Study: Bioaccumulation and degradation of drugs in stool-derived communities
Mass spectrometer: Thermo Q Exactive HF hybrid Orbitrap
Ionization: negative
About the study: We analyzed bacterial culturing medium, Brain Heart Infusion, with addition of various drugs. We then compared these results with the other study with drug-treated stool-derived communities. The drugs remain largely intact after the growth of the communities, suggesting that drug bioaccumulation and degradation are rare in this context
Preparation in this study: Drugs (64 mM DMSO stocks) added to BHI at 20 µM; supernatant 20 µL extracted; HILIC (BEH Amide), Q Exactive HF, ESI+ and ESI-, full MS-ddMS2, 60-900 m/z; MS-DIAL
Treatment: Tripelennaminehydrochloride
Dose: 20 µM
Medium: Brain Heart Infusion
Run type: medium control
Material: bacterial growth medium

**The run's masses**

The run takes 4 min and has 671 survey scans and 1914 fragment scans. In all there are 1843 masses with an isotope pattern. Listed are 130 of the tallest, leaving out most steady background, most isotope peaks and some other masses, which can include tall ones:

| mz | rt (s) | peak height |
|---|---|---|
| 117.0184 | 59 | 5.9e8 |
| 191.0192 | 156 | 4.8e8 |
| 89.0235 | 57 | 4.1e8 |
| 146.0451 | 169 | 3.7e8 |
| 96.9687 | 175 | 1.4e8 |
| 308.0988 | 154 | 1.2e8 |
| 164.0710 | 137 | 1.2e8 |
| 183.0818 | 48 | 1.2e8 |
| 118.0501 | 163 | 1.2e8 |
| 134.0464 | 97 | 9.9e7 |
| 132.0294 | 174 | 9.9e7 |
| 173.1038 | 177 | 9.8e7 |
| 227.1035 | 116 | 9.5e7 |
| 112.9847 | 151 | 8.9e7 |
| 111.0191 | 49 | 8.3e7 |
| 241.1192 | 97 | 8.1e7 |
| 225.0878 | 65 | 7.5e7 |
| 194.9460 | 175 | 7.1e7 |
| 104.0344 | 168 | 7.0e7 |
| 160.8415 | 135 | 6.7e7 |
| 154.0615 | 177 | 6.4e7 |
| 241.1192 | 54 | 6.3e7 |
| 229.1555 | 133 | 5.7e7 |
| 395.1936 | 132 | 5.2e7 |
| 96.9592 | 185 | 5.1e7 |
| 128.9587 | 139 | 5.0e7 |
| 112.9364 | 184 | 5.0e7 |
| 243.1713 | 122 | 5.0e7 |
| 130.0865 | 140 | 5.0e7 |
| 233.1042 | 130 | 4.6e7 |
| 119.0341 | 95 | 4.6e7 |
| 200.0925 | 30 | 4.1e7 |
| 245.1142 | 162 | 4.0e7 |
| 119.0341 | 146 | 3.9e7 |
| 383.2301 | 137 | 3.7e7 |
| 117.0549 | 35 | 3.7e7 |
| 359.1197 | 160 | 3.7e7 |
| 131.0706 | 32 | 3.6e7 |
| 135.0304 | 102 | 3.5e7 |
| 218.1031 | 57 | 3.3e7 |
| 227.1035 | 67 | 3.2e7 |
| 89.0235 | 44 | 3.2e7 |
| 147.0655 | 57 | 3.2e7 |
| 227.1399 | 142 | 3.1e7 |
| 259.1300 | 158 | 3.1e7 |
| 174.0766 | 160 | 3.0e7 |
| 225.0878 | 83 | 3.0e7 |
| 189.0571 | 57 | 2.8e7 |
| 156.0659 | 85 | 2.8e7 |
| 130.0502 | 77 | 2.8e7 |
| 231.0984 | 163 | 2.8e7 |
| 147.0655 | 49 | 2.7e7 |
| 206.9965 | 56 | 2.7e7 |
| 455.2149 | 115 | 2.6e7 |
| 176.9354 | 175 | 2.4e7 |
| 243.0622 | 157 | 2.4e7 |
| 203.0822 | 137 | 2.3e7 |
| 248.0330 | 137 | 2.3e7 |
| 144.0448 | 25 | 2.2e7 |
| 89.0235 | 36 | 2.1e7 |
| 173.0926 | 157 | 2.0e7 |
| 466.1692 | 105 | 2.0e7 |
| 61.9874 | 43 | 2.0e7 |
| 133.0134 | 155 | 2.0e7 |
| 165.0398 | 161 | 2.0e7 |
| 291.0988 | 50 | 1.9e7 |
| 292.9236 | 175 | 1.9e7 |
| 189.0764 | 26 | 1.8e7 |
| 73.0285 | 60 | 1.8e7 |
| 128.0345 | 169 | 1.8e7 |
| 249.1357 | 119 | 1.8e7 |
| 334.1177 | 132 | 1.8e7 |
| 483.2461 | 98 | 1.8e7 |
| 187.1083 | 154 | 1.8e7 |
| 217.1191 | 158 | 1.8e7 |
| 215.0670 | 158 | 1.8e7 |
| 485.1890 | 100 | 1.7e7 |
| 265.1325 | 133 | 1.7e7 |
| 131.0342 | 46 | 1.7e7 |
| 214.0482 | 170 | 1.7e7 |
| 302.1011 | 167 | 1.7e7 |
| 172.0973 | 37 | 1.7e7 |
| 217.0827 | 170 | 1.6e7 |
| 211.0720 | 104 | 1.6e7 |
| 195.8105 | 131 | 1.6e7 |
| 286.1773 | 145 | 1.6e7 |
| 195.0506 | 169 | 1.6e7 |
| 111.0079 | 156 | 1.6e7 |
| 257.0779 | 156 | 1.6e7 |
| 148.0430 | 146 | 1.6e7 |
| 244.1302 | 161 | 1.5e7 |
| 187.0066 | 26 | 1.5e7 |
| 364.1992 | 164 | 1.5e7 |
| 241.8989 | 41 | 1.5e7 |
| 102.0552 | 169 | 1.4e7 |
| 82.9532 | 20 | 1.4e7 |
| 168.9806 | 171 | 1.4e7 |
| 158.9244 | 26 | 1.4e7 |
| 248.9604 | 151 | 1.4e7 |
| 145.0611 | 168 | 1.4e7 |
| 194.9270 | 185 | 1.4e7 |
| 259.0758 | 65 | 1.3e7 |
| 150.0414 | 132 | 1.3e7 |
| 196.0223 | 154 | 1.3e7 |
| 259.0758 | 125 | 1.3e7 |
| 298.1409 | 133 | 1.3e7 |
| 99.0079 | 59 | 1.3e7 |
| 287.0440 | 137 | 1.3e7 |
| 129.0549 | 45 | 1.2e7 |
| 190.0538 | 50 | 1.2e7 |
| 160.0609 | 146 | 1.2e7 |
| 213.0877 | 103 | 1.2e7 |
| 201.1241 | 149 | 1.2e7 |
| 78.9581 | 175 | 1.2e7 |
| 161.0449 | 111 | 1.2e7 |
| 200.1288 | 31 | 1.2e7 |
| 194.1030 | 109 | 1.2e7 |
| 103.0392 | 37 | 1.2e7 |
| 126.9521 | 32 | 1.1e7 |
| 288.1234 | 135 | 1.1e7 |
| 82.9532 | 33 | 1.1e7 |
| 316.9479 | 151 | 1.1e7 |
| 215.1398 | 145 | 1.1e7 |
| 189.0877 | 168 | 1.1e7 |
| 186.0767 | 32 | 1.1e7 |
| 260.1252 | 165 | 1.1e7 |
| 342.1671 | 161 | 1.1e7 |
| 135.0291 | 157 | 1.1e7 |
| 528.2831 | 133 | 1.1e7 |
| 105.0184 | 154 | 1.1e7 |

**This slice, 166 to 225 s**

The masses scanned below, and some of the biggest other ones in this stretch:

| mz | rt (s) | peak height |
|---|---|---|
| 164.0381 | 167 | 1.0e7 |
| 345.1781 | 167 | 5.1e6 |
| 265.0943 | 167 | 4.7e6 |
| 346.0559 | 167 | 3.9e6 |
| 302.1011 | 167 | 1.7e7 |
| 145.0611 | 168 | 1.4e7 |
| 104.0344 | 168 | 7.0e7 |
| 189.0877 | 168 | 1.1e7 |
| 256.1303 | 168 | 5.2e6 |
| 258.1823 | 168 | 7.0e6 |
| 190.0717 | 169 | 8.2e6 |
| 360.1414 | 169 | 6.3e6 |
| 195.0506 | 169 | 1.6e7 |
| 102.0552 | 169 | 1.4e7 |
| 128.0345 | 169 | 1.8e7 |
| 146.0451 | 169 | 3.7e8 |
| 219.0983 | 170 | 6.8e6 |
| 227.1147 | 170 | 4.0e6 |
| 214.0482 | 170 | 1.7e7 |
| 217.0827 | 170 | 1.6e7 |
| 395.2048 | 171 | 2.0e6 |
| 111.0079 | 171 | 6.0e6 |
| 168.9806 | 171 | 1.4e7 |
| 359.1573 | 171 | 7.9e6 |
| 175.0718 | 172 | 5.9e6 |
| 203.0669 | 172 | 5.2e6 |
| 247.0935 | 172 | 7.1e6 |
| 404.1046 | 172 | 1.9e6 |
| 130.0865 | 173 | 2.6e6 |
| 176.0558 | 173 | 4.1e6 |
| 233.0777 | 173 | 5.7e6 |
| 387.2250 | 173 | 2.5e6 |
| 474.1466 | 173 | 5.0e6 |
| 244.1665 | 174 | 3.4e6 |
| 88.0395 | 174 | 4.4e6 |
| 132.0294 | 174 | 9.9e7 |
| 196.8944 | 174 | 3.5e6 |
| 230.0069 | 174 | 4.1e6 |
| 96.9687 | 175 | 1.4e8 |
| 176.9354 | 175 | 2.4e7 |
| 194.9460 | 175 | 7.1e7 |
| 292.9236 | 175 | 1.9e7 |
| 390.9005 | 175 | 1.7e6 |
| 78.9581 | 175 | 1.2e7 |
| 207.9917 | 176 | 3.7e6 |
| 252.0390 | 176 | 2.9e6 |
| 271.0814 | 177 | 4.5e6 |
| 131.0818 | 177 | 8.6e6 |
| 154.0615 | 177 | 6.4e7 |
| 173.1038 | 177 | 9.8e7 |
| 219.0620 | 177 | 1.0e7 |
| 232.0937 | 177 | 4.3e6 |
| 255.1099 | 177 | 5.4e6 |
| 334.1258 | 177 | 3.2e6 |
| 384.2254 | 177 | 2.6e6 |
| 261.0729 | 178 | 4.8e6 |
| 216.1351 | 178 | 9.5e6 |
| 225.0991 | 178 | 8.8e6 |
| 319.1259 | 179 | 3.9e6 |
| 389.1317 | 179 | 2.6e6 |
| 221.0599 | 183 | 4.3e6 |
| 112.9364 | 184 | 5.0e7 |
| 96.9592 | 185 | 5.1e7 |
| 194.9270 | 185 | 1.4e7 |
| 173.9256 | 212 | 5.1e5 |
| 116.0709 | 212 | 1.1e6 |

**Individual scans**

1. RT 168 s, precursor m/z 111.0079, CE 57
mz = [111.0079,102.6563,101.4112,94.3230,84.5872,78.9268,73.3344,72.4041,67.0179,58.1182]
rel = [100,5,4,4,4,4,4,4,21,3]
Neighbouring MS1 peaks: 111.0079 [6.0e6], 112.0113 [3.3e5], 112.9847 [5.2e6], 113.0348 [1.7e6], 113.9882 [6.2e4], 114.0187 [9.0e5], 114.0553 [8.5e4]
The ion is C5H3O3-. A better scan would help confirm this.

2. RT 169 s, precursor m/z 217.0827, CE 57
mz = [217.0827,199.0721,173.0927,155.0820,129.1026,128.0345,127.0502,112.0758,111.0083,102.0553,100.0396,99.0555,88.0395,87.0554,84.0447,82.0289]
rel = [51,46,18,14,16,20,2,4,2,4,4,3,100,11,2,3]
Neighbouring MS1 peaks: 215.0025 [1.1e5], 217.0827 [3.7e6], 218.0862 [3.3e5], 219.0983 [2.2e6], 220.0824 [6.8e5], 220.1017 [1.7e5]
[M-H]- of C8H14N2O5; probably Alanine glutamate, CC(N)C(=O)NC(CCC(=O)O)C(=O)O or a near isomer. Class: Carboxylic acids and derivatives.
Peak assignments:
- 87.0554 C3H7N2O-
- 88.0395 C3H6NO2-
- 100.0396 C4H6NO2-
- 102.0553 C4H8NO2-
- 128.0345 C5H6NO3-
- 129.1026 C6H13N2O-
- 155.0820 C7H11N2O2-
- 173.0927 C7H13N2O3-
- 199.0721 C8H11N2O4-
- 217.0827 C8H13N2O5- precursor

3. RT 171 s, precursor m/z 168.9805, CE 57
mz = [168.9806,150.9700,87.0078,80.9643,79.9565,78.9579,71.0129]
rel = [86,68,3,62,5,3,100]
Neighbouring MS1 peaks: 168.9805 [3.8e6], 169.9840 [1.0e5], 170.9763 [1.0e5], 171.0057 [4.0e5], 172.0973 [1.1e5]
[M-H]- of C3H6O6S, probably 3-sulfolactic acid, O=C(O)C(O)CS(=O)(=O)O.
Possible structures for C3H6O6S [M-H]- (probability):
- 3-sulfolactic acid, O=C(O)C(O)CS(=O)(=O)O (0.77)
- none of these (0.23)
Peak assignments:
- 71.0129 C3H3O2-
- 80.9643 HO3S-
- 150.9700 C3H3O5S-
- 168.9806 C3H5O6S- precursor

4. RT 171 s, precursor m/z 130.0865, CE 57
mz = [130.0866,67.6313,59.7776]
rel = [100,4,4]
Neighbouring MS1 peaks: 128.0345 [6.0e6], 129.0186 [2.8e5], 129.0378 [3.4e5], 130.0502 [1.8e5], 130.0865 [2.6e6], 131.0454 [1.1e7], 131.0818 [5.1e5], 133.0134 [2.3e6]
Ion formula probably C6H12NO2-. A better scan would help confirm this.

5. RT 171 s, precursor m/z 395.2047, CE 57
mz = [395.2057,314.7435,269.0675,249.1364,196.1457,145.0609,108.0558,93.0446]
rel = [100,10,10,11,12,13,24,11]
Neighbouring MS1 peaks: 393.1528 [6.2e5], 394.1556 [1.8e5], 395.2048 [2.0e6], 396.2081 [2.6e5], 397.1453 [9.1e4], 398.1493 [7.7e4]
Ion C17H27N6O5-, likely [M-H]- of C17H28N6O5; structure open. Class: Polypeptides.
Possible structures for C17H28N6O5 [M-H]- (probability):
- CC(C)CC(NC(=O)C(N)Cc1cnc[nH]1)C(=O)NC(CCC(N)=O)C(=O)O (0.07)
- CCC(C)C(NC(=O)C(N)Cc1cnc[nH]1)C(=O)NC(CCC(N)=O)C(=O)O (0.06)
- none of these (0.87)
Peak assignments:
- 93.0446 C5H5N2-
- 108.0558 C5H6N3-
- 145.0609 C5H9N2O3-
- 249.1364 C12H17N4O2-
- 395.2057 C17H27N6O5- precursor

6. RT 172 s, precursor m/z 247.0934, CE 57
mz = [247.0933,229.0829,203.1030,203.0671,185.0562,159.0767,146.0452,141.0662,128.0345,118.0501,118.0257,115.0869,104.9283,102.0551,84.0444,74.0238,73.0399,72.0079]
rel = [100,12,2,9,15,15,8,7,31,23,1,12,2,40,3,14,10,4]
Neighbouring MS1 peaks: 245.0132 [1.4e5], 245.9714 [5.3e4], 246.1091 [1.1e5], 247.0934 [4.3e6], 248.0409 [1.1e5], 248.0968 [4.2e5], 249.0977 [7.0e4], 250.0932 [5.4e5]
[M-H]- of C9H16N2O6; a weak lead is Thr-Glu, CC(O)C(N)C(=O)NC(CCC(=O)O)C(=O)O or something close to it. Class: Carboxylic acids and derivatives.
Peak assignments:
- 72.0079 C2H2NO2-
- 73.0399 C2H5N2O-
- 74.0238 C2H4NO2-
- 84.0444 C4H6NO-
- 102.0551 C4H8NO2-
- 115.0869 C5H11N2O-
- 118.0501 C4H8NO3-
- 128.0345 C5H6NO3-
- 141.0662 C6H9N2O2-
- 146.0452 C5H8NO4-
- 159.0767 C6H11N2O3-
- 185.0562 C7H9N2O4-
- 203.0671 C7H11N2O5-
- 203.1030 C8H15N2O4-
- 229.0829 C9H13N2O5-
- 247.0933 C9H15N2O6- precursor

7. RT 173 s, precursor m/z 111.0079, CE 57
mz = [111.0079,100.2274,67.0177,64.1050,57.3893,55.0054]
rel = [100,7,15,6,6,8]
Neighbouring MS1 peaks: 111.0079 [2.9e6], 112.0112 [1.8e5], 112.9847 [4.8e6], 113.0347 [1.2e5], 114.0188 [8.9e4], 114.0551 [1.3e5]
The ion is C5H3O3-. A better scan would help confirm this.

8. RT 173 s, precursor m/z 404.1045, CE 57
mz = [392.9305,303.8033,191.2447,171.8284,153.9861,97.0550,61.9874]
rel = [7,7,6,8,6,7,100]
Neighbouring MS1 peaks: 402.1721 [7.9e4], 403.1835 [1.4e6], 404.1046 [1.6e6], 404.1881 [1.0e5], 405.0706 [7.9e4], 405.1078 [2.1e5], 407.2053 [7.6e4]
Unassigned.

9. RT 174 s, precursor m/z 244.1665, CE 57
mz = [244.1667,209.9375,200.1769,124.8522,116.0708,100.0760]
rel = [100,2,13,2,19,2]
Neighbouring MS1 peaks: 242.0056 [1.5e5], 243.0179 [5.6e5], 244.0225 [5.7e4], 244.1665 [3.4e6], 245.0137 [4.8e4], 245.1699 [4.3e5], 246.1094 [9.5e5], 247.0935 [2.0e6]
Ion C11H22N3O3-, likely [M-H]- of C11H23N3O3; structure open.
Possible structures for C11H23N3O3 [M-H]- (probability):
- Lysylvaline, CC(C)C(NC(=O)C(N)CCCCN)C(=O)O (0.22)
- CCNCCCNC(=O)NC(C(=O)O)C(C)C (0.03)
- none of these (0.75)
Peak assignments:
- 100.0760 C5H10NO-
- 116.0708 C5H10NO2-
- 200.1769 C10H22N3O-
- 244.1667 C11H22N3O3- precursor

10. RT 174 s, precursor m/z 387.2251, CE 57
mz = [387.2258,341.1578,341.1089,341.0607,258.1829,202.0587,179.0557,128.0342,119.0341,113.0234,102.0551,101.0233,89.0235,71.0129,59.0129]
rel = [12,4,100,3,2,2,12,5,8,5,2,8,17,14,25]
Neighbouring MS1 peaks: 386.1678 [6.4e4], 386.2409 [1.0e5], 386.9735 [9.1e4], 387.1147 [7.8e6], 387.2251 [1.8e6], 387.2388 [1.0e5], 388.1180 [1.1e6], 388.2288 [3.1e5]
Reads as magnesium adduct ion (MgC15H38NO6Cl-). The spectrum may be mixed.

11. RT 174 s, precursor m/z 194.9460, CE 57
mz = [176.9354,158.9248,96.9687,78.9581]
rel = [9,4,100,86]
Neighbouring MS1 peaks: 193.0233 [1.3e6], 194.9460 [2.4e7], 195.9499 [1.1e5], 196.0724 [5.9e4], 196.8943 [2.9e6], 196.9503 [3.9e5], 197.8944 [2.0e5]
Likely inorganic or metal-containing ion.

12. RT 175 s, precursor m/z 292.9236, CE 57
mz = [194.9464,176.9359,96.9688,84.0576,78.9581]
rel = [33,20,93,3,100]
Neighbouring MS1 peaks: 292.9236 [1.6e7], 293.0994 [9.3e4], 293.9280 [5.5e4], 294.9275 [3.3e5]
Likely inorganic or metal-containing ion.

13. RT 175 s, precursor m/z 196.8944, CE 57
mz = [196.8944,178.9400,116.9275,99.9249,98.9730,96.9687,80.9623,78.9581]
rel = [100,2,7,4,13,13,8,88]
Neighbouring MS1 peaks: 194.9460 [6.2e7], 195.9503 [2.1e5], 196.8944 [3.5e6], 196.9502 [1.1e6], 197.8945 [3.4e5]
Likely inorganic or metal-containing ion.

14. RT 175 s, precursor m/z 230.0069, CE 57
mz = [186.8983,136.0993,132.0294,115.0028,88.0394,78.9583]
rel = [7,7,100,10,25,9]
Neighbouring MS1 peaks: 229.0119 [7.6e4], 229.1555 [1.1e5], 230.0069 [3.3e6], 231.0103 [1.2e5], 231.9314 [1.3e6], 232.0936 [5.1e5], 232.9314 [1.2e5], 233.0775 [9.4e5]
Ion C4H9NO8P-, likely [M-H]- of C4H10NO8P; structure open.
Possible structures for C4H10NO8P [M-H]- (probability):
- 2-amino-3,4-dihydroxy-4-phosphonooxybutanoic acid, NC(C(=O)O)C(O)C(O)OP(=O)(O)O (0.28)
- NC(CC(O)(O)OP(=O)(O)O)C(=O)O (in silico) (0.08)
- none of these (0.64)
Peak assignments:
- 78.9583 O3P-
- 88.0394 C3H6NO2-
- 115.0028 C4H3O4-
- 132.0294 C4H6NO4-

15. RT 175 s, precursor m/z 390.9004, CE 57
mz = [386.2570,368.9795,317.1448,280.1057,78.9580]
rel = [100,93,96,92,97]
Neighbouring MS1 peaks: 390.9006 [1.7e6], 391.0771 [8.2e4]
Likely inorganic or metal-containing ion. A better scan would help confirm this.

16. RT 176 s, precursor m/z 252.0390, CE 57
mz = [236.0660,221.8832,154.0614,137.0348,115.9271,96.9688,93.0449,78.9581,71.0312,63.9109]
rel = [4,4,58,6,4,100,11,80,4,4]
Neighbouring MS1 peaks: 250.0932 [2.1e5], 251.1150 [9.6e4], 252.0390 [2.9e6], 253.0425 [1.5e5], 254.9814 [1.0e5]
Ion formula probably C6H11N3O6P-. Class: Carboxylic acids and derivatives.
Peak assignments:
- 78.9581 O3P-
- 93.0449 C5H5N2-
- 96.9688 H2O4P-
- 154.0614 C6H8N3O2-

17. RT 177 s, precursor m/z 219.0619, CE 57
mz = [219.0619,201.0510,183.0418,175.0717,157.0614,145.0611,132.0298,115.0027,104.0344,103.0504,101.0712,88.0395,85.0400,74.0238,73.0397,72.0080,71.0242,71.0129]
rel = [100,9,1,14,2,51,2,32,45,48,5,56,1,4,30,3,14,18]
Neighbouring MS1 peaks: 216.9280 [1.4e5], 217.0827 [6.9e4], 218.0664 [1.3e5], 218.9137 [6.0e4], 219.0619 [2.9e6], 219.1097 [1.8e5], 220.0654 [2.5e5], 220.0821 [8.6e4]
[M-H]- of C7H12N2O6; a weak lead is H-ser-asp-oh, NC(CO)C(=O)NC(CC(=O)O)C(=O)O or something close to it. Class: Carboxylic acids and derivatives.
Peak assignments:
- 71.0129 C3H3O2-
- 71.0242 C2H3N2O-
- 72.0080 C2H2NO2-
- 73.0397 C2H5N2O-
- 74.0238 C2H4NO2-
- 88.0395 C3H6NO2-
- 101.0712 C4H9N2O-
- 103.0504 C3H7N2O2-
- 104.0344 C3H6NO3-
- 115.0027 C4H3O4-
- 132.0298 C4H6NO4-
- 145.0611 C5H9N2O3-
- 175.0717 C6H11N2O4-
- 201.0510 C7H9N2O5-
- 219.0619 C7H11N2O6- precursor

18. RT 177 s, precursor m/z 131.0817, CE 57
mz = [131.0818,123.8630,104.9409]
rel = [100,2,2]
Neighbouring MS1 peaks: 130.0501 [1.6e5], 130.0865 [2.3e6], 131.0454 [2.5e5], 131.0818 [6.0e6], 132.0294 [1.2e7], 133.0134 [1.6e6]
Ion formula probably C5H11N2O2-. A better scan would help confirm this.

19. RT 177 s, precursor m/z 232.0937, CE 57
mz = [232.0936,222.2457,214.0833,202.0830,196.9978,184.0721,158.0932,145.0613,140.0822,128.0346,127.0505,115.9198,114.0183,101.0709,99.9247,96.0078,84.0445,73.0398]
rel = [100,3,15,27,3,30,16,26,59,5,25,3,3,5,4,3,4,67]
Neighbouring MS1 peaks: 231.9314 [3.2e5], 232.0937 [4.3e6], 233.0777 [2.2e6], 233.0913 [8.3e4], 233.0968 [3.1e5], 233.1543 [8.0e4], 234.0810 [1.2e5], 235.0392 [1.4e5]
[M-H]- of C8H15N3O5; a weak lead is Ser-Gln, NC(=O)CCC(NC(=O)C(N)CO)C(=O)O or something close to it. Class: Carboxylic acids and derivatives.
Peak assignments:
- 73.0398 C2H5N2O-
- 84.0445 C4H6NO-
- 96.0078 C4H2NO2-
- 101.0709 C4H9N2O-
- 114.0183 C4H4NO3-
- 127.0505 C5H7N2O2-
- 128.0346 C5H6NO3-
- 140.0822 C6H10N3O-
- 145.0613 C5H9N2O3-
- 158.0932 C6H12N3O2-
- 184.0721 C7H10N3O3-
- 202.0830 C7H12N3O4-
- 214.0833 C8H12N3O4-
- 232.0936 C8H14N3O5- precursor

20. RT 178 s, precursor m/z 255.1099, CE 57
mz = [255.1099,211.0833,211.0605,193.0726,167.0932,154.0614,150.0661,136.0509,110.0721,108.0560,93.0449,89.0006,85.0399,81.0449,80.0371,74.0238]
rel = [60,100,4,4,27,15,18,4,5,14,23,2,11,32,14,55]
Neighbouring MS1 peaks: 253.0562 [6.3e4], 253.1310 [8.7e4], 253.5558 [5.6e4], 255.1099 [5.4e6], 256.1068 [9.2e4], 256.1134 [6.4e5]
The ion is C10H15N4O4-. Class: Carboxylic acids and derivatives.
Peak assignments:
- 74.0238 C2H4NO2-
- 81.0449 C4H5N2-
- 85.0399 C3H5N2O-
- 93.0449 C5H5N2-
- 108.0560 C5H6N3-
- 110.0721 C5H8N3-
- 150.0661 C7H8N3O-
- 154.0614 C6H8N3O2-
- 167.0932 C7H11N4O-
- 255.1099 C10H15N4O4- precursor

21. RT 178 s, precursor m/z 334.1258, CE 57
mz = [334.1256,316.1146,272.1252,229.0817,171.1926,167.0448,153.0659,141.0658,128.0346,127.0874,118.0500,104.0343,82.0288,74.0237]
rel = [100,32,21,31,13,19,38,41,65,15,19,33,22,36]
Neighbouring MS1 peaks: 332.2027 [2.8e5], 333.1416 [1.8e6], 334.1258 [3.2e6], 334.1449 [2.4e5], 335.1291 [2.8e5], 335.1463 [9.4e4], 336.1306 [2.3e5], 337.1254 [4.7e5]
[M-H]- of C12H21N3O8; a weak lead is Thr-Glu-Ser, CC(O)C(N)C(=O)NC(CCC(=O)O)C(=O)NC(CO)C(=O)O or something close to it. Class: Polypeptides.
Peak assignments:
- 74.0237 C2H4NO2-
- 82.0288 C4H4NO-
- 104.0343 C3H6NO3-
- 118.0500 C4H8NO3-
- 127.0874 C6H11N2O-
- 128.0346 C5H6NO3-
- 141.0658 C6H9N2O2-
- 153.0659 C7H9N2O2-
- 167.0448 C7H7N2O3-
- 229.0817 C9H13N2O5-
- 272.1252 C11H18N3O5-
- 316.1146 C12H18N3O7-
- 334.1256 C12H20N3O8- precursor

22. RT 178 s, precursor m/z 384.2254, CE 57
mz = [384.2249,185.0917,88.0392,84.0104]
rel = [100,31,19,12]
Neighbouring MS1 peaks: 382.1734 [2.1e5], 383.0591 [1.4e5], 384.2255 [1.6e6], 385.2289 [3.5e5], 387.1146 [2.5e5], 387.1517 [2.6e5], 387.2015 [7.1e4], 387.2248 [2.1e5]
Ion C17H30N5O5-, likely [M-H]- of C17H31N5O5; structure open. Class: Polypeptides. A better scan would help confirm this.
Possible structures for C17H31N5O5 [M-H]- (probability):
- CC(NC(=O)C1CCCN1C(=O)C(C)NC(=O)C(N)CCCCN)C(=O)O (in silico) (0.09)
- CC(N)C(=O)NC(CCCCN)C(=O)N1CCCC1C(=O)NC(C)C(=O)O (in silico) (0.03)
- none of these (0.88)
Peak assignments:
- 88.0392 C3H6NO2-
- 185.0917 C8H13N2O3-
- 384.2249 C17H30N5O5- precursor

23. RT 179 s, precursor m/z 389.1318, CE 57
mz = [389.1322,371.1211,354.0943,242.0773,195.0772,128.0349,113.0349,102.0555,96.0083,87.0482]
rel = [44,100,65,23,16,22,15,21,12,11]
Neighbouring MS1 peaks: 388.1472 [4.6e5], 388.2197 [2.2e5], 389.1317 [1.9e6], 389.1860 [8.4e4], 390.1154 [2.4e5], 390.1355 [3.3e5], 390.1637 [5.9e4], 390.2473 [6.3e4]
[M-H]- of C14H22N4O9; a weak lead is Asp-Gln-Glu, NC(=O)CCC(NC(=O)C(N)CC(=O)O)C(=O)NC(CCC(=O)O)C(=O)O or something close to it.
Peak assignments:
- 96.0083 C4H2NO2-
- 102.0555 C4H8NO2-
- 113.0349 C4H5N2O2-
- 128.0349 C5H6NO3-
- 195.0772 C9H11N2O3-
- 242.0773 C9H12N3O5-
- 354.0943 C14H16N3O8-
- 371.1211 C14H19N4O8-
- 389.1322 C14H21N4O9- precursor

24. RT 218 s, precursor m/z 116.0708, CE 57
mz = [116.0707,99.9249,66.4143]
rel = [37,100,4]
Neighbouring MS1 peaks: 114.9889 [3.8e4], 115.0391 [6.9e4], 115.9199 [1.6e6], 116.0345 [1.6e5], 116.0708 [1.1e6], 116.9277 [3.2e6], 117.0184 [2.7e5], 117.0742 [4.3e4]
The ion is C5H10NO2-. A better scan would help confirm this. The spectrum may be mixed.

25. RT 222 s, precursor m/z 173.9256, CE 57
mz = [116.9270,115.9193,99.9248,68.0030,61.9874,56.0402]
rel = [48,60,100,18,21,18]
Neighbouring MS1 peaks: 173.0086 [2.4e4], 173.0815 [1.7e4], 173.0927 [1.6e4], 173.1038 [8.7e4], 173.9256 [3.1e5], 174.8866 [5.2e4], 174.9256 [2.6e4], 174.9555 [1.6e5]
Likely metal adduct ion.

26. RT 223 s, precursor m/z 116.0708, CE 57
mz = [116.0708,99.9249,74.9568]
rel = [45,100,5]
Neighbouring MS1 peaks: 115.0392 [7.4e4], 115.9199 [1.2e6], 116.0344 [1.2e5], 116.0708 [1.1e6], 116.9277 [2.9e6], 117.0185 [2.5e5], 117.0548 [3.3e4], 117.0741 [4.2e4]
The ion is C5H10NO2-. A better scan would help confirm this. The spectrum may be mixed.

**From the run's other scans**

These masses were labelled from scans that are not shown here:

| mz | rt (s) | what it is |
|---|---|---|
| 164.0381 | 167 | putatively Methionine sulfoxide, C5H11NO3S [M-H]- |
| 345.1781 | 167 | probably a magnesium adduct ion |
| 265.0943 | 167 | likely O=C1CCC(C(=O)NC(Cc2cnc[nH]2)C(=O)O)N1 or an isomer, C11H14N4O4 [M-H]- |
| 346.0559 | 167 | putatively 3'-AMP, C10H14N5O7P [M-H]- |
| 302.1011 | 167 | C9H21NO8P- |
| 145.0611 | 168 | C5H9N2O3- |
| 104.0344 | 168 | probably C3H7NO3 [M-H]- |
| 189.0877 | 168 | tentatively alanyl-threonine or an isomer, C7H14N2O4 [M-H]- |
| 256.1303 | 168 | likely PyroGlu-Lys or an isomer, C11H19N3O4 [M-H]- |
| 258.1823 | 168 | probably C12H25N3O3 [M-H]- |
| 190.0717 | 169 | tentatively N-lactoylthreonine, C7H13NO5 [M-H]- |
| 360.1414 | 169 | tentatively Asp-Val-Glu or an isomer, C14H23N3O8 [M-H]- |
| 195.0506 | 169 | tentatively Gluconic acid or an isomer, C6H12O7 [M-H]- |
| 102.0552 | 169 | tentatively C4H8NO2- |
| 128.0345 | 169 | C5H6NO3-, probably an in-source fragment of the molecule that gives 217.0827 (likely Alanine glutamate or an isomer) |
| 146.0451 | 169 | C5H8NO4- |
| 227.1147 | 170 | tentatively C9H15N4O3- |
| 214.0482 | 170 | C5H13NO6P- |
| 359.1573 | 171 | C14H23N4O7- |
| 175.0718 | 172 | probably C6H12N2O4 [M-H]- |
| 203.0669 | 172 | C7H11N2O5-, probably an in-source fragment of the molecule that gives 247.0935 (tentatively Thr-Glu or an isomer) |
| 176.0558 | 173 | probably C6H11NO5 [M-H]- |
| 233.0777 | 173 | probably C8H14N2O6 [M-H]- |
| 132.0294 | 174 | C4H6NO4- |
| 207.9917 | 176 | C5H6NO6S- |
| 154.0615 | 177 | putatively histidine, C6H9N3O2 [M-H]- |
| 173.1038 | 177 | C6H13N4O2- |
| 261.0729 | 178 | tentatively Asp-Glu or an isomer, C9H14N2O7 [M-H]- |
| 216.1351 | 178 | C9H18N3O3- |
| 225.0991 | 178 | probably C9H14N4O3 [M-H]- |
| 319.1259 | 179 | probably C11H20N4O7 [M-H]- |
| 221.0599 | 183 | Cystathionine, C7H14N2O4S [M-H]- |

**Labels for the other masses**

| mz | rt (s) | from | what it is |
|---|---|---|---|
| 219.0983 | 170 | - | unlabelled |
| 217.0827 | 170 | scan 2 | likely Alanine glutamate or an isomer, C8H14N2O5 [M-H]- |
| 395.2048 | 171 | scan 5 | probably C17H28N6O5 [M-H]- |
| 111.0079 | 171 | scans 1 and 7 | probably C5H3O3- |
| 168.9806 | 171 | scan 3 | likely 3-sulfolactic acid, C3H6O6S [M-H]- |
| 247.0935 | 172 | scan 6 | tentatively Thr-Glu or an isomer, C9H16N2O6 [M-H]- |
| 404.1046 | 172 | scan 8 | unlabelled |
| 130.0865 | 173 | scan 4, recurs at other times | tentatively C6H12NO2- (perhaps background, or a peak's tail) |
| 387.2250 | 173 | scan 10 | probably a magnesium adduct ion |
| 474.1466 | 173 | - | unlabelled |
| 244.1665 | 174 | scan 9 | probably C11H23N3O3 [M-H]- |
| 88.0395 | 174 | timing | probably an in-source fragment of the molecule that gives 230.0069 (C4H10NO8P) |
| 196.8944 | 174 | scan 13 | probably an inorganic or metal-containing ion |
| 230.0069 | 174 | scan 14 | probably C4H10NO8P [M-H]- |
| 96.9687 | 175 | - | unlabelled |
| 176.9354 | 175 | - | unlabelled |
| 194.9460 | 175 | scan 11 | probably an inorganic or metal-containing ion |
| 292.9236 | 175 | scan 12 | probably an inorganic or metal-containing ion |
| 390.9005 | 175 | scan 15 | probably an inorganic or metal-containing ion |
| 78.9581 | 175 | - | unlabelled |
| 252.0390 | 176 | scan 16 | tentatively C6H11N3O6P- |
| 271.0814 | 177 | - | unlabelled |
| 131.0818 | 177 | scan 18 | tentatively C5H11N2O2- |
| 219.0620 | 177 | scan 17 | tentatively H-ser-asp-oh or an isomer, C7H12N2O6 [M-H]- |
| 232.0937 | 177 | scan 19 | tentatively Ser-Gln or an isomer, C8H15N3O5 [M-H]- |
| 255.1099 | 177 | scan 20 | C10H15N4O4- |
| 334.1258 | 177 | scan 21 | tentatively Thr-Glu-Ser or an isomer, C12H21N3O8 [M-H]- |
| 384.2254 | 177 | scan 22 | probably C17H31N5O5 [M-H]- |
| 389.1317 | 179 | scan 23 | tentatively Asp-Gln-Glu or an isomer, C14H22N4O9 [M-H]- |
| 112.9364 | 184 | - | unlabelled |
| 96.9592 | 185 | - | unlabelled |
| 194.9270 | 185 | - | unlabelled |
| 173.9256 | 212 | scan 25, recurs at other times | probably a metal adduct ion (perhaps background, or a peak's tail) |
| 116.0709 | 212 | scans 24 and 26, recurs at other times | probably C5H10NO2- (the spectrum may be mixed) (perhaps background, or a peak's tail) |

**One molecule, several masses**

- At 170 s, 2 masses probably come from one molecule, likely Alanine glutamate or an isomer (C8H14N2O5): 217.0827 [M-H]- and 128.0345 fragment.
- At 172 s, 2 masses probably come from one molecule, tentatively Thr-Glu or an isomer (C9H16N2O6): 247.0935 [M-H]- and 203.0669 fragment.
- At 174 s, 2 masses probably come from one molecule, C4H10NO8P: 230.0069 [M-H]- and 88.0395 fragment.